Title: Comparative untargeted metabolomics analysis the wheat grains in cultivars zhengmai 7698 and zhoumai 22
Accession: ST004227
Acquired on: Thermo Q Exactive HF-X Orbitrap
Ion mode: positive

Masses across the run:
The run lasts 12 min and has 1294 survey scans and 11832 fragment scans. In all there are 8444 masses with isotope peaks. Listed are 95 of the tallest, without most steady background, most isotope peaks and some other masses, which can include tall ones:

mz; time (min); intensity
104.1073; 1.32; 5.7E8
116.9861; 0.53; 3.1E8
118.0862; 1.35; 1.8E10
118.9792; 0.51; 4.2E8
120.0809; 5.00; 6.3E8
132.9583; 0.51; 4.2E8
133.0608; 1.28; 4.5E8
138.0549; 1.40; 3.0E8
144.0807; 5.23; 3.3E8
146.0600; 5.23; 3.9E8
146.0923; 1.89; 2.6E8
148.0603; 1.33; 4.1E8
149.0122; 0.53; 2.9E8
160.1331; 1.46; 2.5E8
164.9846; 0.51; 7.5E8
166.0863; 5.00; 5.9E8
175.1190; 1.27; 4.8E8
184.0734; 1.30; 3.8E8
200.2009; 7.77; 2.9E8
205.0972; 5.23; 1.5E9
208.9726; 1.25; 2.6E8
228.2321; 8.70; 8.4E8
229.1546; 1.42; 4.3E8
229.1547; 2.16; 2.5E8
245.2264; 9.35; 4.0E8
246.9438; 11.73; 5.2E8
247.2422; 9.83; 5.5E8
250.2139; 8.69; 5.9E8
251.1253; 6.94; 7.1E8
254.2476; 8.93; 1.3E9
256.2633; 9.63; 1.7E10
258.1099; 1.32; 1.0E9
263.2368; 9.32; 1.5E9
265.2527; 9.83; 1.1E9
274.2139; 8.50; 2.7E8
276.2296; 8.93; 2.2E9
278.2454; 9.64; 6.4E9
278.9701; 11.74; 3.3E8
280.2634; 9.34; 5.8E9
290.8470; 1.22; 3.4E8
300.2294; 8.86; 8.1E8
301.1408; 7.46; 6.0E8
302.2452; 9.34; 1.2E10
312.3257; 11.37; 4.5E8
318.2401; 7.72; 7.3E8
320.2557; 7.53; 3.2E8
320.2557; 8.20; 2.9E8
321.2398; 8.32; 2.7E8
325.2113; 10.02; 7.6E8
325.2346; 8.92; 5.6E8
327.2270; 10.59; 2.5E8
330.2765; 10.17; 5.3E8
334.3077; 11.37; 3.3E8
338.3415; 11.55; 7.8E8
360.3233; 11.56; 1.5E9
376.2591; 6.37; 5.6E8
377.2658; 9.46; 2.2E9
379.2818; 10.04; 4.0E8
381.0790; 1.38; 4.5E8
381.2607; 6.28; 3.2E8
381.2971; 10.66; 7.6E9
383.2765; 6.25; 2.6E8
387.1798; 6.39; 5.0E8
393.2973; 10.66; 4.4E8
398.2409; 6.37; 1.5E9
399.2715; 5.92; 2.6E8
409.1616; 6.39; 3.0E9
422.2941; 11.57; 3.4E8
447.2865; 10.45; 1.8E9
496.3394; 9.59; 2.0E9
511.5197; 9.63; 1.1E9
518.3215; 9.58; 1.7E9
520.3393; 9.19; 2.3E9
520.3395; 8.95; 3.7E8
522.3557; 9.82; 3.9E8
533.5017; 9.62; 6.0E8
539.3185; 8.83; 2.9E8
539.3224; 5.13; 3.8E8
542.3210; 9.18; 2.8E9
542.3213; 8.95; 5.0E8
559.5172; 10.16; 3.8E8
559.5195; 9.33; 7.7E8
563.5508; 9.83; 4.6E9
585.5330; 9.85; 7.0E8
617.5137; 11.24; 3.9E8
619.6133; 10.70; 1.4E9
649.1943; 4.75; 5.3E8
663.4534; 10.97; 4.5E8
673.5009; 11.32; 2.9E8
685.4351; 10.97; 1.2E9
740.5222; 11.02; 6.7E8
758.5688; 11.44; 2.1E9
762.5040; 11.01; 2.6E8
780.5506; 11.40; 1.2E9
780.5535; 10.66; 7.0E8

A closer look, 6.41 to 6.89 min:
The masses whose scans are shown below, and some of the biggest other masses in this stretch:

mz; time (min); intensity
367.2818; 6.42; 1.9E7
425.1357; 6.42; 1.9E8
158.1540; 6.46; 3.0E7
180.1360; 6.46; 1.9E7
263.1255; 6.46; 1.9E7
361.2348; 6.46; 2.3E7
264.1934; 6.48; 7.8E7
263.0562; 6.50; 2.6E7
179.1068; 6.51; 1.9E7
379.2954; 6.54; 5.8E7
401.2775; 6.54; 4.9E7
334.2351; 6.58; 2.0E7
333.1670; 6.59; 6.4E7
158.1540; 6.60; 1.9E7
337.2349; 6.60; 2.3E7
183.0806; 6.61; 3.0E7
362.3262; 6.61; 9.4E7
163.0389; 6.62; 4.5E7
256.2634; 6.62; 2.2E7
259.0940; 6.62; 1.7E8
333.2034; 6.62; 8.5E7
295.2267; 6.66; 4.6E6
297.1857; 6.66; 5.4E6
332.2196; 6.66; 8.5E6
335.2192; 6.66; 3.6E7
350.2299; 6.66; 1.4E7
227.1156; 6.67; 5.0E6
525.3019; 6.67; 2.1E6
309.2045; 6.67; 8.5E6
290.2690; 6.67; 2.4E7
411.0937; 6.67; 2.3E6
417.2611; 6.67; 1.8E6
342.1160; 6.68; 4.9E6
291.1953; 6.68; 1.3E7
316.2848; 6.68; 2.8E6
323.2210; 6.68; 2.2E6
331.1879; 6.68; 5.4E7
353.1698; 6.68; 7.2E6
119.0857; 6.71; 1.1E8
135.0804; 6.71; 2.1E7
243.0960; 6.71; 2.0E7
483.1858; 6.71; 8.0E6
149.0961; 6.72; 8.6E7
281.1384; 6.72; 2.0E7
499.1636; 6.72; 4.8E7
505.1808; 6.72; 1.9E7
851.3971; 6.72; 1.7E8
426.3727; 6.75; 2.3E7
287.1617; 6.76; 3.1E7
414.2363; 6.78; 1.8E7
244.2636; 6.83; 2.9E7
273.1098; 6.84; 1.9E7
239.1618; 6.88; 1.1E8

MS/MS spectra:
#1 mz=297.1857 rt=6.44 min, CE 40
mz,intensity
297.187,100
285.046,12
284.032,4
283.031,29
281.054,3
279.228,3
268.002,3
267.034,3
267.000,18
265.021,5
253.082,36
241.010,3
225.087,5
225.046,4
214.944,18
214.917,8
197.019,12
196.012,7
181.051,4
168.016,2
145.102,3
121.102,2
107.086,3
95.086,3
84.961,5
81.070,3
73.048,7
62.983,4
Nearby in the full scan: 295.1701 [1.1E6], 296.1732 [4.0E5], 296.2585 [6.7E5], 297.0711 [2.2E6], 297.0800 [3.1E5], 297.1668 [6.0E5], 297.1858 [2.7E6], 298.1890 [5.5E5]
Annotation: Low-mass fragments fit 145.102 C11H13+, 121.102 C9H13+, 107.086 C8H11+, 95.086 C7H11+, 81.070 C6H9+. The spectrum may be mixed.

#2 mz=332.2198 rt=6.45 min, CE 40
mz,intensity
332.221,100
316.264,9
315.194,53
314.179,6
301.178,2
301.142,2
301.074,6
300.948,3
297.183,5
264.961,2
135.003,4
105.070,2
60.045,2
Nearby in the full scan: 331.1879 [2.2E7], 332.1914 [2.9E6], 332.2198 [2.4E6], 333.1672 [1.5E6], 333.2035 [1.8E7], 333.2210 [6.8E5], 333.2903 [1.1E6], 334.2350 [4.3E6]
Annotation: Mass differences fit NH3 to 315.194. Ranked ion formulas (unconfirmed): C18H31NNaO3+ 0.15. The spectrum may be mixed.

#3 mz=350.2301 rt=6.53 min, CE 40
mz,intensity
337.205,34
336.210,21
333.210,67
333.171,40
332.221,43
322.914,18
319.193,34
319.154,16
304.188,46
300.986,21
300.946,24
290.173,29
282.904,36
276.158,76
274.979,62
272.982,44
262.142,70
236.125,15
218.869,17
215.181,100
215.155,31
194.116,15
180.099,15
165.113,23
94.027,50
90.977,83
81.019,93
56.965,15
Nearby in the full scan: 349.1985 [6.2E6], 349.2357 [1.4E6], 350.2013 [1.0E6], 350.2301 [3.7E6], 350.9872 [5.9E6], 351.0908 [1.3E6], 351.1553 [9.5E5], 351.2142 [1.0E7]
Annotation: Mass differences fit H2O to 332.221, C2H6O to 304.188.

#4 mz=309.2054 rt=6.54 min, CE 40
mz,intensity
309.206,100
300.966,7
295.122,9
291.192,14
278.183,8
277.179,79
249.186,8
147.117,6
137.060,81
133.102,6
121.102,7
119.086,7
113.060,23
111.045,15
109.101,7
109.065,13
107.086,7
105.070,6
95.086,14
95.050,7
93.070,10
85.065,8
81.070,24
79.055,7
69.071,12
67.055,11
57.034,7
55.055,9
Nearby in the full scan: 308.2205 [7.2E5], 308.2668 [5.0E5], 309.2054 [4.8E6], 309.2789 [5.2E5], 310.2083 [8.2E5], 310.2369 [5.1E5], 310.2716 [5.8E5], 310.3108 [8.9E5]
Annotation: C18H29O4+; most likely C18H28O4 as [M+H]+. No structure assigned.
Fragment ions: m/z 55.055 C4H7+; m/z 57.034 C3H5O+; m/z 67.055 C5H7+; m/z 69.071 C5H9+; m/z 79.055 C6H7+; m/z 81.070 C6H9+; m/z 85.065 C5H9O+; m/z 93.070 C7H9+; m/z 95.050 C6H7O+; m/z 95.086 C7H11+; m/z 105.070 C8H9+; m/z 107.086 C8H11+; m/z 109.065 C7H9O+; m/z 109.101 C8H13+; m/z 111.045 C6H7O2+; m/z 113.060 C6H9O2+; m/z 119.086 C9H11+; m/z 121.102 C9H13+; m/z 133.102 C10H13+; m/z 137.060 C8H9O2+; m/z 147.117 C11H15+; m/z 249.186 C16H25O2+ (C2H4O2 lost); m/z 309.206 precursor

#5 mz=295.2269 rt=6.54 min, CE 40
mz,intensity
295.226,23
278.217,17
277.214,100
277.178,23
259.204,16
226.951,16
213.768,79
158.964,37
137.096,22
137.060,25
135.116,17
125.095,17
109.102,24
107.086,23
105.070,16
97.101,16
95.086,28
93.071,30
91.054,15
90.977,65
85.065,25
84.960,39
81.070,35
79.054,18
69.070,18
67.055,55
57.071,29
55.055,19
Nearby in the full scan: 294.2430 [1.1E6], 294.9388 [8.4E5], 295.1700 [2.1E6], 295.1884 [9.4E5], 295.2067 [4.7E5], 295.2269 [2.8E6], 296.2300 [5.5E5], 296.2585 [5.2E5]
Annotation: Composition C18H31O3+; not identified further. The spectrum may be mixed.

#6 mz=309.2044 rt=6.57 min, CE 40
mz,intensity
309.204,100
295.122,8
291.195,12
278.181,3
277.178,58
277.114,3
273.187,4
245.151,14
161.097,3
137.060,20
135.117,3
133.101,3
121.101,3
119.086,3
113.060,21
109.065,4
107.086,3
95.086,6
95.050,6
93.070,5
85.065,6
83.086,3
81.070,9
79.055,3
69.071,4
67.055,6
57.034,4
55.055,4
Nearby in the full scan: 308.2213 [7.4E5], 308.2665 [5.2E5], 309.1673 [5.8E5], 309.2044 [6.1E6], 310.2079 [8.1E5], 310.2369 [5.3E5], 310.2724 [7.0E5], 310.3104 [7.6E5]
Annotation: Mass differences fit H2O to 291.195, CH4O to 277.178. Low-mass fragments fit 113.060 C6H9O2+, 109.065 C7H9O+, 107.086 C8H11+, 95.086 C7H11+, 95.050 C6H7O+, 93.070 C7H9+, 85.065 C5H9O+, 83.086 C6H11+, 81.070 C6H9+, 79.055 C6H7+, 69.071 C5H9+, 67.055 C5H7+, 57.034 C3H5O+, 55.055 C4H7+.

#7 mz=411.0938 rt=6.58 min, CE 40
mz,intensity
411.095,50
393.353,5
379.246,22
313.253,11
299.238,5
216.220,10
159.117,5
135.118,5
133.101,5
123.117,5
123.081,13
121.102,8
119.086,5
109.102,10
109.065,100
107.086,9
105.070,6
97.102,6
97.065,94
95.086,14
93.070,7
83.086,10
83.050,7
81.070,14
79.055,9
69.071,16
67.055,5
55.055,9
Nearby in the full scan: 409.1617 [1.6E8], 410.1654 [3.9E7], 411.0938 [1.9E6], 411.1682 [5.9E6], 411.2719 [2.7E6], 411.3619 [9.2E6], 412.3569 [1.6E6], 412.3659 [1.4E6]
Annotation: Low-mass fragments fit 135.118 C10H15+, 123.081 C8H11O+, 121.102 C9H13+, 119.086 C9H11+, 109.102 C8H13+, 109.065 C7H9O+, 107.086 C8H11+, 105.070 C8H9+, 97.102 C7H13+, 97.065 C6H9O+, 95.086 C7H11+, 93.070 C7H9+, 83.086 C6H11+, 83.050 C5H7O+, 81.070 C6H9+, 79.055 C6H7+, 69.071 C5H9+, 67.055 C5H7+, 55.055 C4H7+. Ranked ion formulas (unconfirmed): C18H19O11+ 0.22; C19H15N4O7+ 0.11. The spectrum may be mixed.

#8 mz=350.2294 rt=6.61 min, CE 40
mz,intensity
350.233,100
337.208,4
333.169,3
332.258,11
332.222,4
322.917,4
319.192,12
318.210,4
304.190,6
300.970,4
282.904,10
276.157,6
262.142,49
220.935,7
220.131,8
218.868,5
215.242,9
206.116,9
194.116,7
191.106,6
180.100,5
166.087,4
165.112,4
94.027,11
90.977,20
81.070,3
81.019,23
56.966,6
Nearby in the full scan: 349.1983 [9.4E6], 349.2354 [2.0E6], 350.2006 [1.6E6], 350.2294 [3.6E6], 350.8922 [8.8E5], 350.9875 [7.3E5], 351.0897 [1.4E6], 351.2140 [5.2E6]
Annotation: Best ion formula, uncertain: C18H33NNaO4+. Another ion of the same compound would help confirm this.
Fragment ions: m/z 81.070 C6H9+; m/z 94.027 C3H5NNaO+; m/z 165.112 C7H17O4+; m/z 166.087 C9H12NO2+; m/z 180.100 C8H15NNaO2+; m/z 194.116 C9H17NNaO2+; m/z 206.116 C10H17NNaO2+; m/z 220.131 C11H19NNaO2+; m/z 262.142 C13H21NNaO3+ (C5H12O lost); m/z 276.157 C14H23NNaO3+ (C4H10O lost); m/z 304.190 C16H27NNaO3+ (C2H6O lost); m/z 332.222 C18H31NNaO3+ (H2O lost); m/z 350.233 precursor

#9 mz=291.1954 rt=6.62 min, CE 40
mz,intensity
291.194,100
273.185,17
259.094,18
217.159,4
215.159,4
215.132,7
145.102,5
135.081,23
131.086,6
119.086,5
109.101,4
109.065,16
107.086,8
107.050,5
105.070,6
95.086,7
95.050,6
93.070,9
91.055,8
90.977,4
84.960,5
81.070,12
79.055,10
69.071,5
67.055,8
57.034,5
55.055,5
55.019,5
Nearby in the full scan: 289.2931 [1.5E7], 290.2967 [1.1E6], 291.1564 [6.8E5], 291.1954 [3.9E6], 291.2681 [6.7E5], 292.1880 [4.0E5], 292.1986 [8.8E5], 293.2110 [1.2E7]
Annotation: Mass differences fit H2O to 273.185. Low-mass fragments fit 145.102 C11H13+, 135.081 C9H11O+, 131.086 C10H11+, 119.086 C9H11+, 109.101 C8H13+, 109.065 C7H9O+, 107.086 C8H11+, 107.050 C7H7O+, 105.070 C8H9+, 95.086 C7H11+, 95.050 C6H7O+, 93.070 C7H9+, 91.055 C7H7+, 81.070 C6H9+, 79.055 C6H7+, 69.071 C5H9+, 67.055 C5H7+, 57.034 C3H5O+, 55.055 C4H7+. Possible markers: 91.055 (benzyl or tropylium).

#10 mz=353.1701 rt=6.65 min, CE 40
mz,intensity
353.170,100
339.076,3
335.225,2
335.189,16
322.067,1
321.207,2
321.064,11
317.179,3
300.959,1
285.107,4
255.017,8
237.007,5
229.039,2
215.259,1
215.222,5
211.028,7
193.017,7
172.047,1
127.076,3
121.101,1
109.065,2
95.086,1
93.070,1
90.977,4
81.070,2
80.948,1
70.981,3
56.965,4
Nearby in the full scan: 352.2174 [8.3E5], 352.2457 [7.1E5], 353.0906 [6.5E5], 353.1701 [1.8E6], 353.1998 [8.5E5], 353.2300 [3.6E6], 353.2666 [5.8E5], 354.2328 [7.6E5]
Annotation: Low-mass fragments fit 127.076 C7H11O2+, 121.101 C9H13+, 109.065 C7H9O+, 95.086 C7H11+, 93.070 C7H9+, 81.070 C6H9+. The spectrum may be mixed.

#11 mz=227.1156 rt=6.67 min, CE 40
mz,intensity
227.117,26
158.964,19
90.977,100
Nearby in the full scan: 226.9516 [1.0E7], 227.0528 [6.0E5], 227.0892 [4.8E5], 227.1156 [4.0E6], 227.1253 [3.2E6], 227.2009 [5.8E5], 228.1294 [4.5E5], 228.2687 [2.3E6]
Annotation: Composition C12H16N2NaO+; not identified further. Another ion of the same compound would help confirm this. Much of the strong signal is not assigned to this ion. The spectrum may be mixed.

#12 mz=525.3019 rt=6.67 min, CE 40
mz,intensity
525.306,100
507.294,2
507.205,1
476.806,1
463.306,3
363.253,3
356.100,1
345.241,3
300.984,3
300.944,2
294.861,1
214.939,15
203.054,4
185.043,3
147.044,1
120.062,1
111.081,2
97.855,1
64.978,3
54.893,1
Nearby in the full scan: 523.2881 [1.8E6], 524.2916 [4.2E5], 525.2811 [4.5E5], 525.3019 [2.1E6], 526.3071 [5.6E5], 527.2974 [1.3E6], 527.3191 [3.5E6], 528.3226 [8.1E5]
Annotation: Composition C26H46NaO9+; not identified further. This scan alone may not settle the call.

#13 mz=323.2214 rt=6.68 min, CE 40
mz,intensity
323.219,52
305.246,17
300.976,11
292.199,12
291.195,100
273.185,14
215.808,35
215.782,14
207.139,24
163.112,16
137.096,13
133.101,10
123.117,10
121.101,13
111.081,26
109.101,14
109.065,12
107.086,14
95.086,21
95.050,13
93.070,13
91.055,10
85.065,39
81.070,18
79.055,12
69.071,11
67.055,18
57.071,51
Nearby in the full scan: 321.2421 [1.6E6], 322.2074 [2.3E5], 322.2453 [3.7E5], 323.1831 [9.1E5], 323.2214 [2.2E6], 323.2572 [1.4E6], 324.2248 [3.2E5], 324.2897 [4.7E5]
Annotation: A weak lead: FA 18:4;O2 methyl ester, C19H30O4, [M+H]+. The spectrum may be mixed.
Fragment ions: m/z 57.071 C4H9+; m/z 67.055 C5H7+; m/z 69.071 C5H9+; m/z 79.055 C6H7+; m/z 81.070 C6H9+; m/z 85.065 C5H9O+; m/z 91.055 C7H7+; m/z 93.070 C7H9+; m/z 95.050 C6H7O+; m/z 95.086 C7H11+; m/z 107.086 C8H11+; m/z 109.065 C7H9O+; m/z 109.101 C8H13+; m/z 111.081 C7H11O+; m/z 121.101 C9H13+; m/z 123.117 C9H15+; m/z 133.101 C10H13+; m/z 137.096 C9H13O+; m/z 163.112 C11H15O+; m/z 207.139 C13H19O2+; m/z 273.185 C18H25O2+; m/z 291.195 C18H27O3+ (CH4O lost); m/z 323.219 precursor

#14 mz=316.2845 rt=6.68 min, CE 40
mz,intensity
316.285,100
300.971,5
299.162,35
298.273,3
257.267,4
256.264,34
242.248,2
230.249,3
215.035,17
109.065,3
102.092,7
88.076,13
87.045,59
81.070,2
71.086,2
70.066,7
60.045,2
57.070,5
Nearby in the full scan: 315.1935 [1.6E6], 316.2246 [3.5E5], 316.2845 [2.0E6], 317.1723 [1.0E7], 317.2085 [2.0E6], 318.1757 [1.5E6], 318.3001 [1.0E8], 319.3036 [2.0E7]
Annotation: Tentatively 2-[dodecyl(2-hydroxyethyl)amino]ethyl acetate, CCCCCCCCCCCCN(CCO)CCOC(C)=O or a related isomer (C18H37NO3, [M+H]+).
Fragment ions: m/z 57.070 C4H9+; m/z 70.066 C4H8N+; m/z 81.070 C6H9+; m/z 87.045 C4H7O2+; m/z 88.076 C4H10NO+; m/z 102.092 C5H12NO+; m/z 109.065 C7H9O+; m/z 230.249 C14H32NO+ (C4H6O2 lost); m/z 256.264 C16H34NO+ (C2H4O2 lost); m/z 316.285 precursor

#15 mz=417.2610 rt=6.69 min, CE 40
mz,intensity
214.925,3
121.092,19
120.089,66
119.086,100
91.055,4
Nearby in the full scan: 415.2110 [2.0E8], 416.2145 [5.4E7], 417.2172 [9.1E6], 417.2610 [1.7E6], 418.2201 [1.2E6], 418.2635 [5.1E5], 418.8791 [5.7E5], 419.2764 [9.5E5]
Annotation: Low-mass fragments fit 119.086 C9H11+. The spectrum may be mixed.

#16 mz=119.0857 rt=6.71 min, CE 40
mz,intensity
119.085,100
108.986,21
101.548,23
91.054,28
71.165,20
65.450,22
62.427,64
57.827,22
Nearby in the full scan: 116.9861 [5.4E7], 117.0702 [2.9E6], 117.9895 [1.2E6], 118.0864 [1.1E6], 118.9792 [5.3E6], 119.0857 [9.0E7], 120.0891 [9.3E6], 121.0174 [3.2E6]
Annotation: Composition C9H11+; not identified further. This scan alone may not settle the call. Much of the strong signal is not assigned to this ion.

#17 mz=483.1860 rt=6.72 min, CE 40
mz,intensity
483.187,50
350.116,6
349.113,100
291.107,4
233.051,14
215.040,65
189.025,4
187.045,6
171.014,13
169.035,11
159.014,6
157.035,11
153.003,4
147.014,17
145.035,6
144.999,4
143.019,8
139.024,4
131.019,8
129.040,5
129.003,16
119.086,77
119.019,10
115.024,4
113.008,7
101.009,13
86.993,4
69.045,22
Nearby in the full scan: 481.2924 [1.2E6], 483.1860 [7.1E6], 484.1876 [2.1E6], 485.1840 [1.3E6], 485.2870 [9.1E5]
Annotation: Low-mass fragments fit 119.086 C9H11+, 69.045 C3H5N2+.

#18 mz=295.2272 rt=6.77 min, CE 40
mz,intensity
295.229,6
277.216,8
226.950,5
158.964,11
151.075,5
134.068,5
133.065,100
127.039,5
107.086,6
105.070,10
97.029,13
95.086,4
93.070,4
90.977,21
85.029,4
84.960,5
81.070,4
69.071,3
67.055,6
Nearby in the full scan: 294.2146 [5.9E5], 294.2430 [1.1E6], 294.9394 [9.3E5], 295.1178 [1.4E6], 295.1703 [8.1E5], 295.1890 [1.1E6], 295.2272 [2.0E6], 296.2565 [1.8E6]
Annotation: Composition C18H31O3+; not identified further.
Fragment ions: m/z 67.055 C5H7+; m/z 81.070 C6H9+; m/z 95.086 C7H11+; m/z 97.029 C5H5O2+; m/z 105.070 C8H9+; m/z 107.086 C8H11+; m/z 127.039 C6H7O3+; m/z 133.065 C9H9O+; m/z 151.075 C9H11O2+; m/z 295.229 precursor

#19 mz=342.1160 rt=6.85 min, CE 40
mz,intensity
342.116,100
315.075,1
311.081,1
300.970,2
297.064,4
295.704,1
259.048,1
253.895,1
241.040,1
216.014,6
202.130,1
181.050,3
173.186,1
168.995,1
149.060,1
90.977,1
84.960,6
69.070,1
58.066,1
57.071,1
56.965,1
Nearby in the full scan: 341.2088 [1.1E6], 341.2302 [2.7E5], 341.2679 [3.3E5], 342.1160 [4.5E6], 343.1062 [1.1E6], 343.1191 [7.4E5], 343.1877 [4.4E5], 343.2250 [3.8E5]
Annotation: Low-mass fragments fit 69.070 C5H9+, 58.066 C3H8N+, 57.071 C4H9+.

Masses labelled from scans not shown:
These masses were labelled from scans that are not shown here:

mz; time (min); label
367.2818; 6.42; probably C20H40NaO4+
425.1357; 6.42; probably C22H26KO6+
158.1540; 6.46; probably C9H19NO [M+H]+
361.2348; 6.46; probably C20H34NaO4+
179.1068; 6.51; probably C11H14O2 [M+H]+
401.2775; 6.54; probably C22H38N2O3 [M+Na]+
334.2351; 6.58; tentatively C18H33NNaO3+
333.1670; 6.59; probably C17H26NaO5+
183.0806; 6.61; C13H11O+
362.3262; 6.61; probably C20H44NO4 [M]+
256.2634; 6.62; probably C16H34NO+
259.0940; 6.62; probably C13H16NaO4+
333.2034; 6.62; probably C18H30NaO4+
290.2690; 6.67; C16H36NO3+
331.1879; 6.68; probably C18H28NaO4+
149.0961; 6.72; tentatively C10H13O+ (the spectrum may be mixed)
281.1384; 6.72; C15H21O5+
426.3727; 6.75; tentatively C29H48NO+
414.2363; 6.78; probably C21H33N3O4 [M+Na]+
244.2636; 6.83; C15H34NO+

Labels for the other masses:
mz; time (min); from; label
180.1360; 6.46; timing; probably [M+Na]+ of the molecule that gives 158.1540 (C9H19NO)
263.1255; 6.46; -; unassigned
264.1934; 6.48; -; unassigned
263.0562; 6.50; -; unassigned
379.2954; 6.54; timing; probably [M+H]+ of the molecule that gives 401.2775 (C22H38N2O3)
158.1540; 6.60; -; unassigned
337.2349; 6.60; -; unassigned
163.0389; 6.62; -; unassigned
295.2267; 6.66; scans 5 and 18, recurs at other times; probably C18H31O3+ (the spectrum may be mixed) (perhaps background, or a peak's tail)
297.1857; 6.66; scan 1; unassigned
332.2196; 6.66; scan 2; unassigned
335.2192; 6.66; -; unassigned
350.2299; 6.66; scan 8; tentatively C18H33NNaO4+
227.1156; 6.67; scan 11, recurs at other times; probably C12H16N2NaO+ (the spectrum may be mixed) (perhaps background, or a peak's tail)
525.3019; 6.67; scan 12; probably C26H46NaO9+
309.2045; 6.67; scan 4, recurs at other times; probably C18H28O4 [M+H]+ (perhaps background, or a peak's tail)
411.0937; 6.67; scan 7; unassigned
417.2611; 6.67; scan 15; unassigned
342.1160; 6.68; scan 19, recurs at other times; unassigned (perhaps background, or a peak's tail)
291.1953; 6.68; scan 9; unassigned
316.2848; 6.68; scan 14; tentatively 2-[dodecyl(2-hydroxyethyl)amino]ethyl acetate or an isomer, C18H37NO3 [M+H]+, usually a lab contaminant
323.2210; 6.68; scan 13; tentatively FA 18:4;O2 methyl ester, C19H30O4 [M+H]+ (the spectrum may be mixed)
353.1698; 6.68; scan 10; unassigned
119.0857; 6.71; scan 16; probably C9H11+ (the spectrum may be mixed)
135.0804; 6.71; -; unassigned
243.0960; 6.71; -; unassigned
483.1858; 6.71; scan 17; unassigned
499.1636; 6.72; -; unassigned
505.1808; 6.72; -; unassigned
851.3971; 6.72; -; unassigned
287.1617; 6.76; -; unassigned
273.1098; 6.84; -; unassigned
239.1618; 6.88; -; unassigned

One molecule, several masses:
- At 6.46 min, 2 masses probably come from one molecule, C9H19NO: 158.1540 [M+H]+ and 180.1360 [M+Na]+.
- At 6.54 min, 2 masses probably come from one molecule, C22H38N2O3: 401.2775 [M+Na]+ and 379.2954 [M+H]+.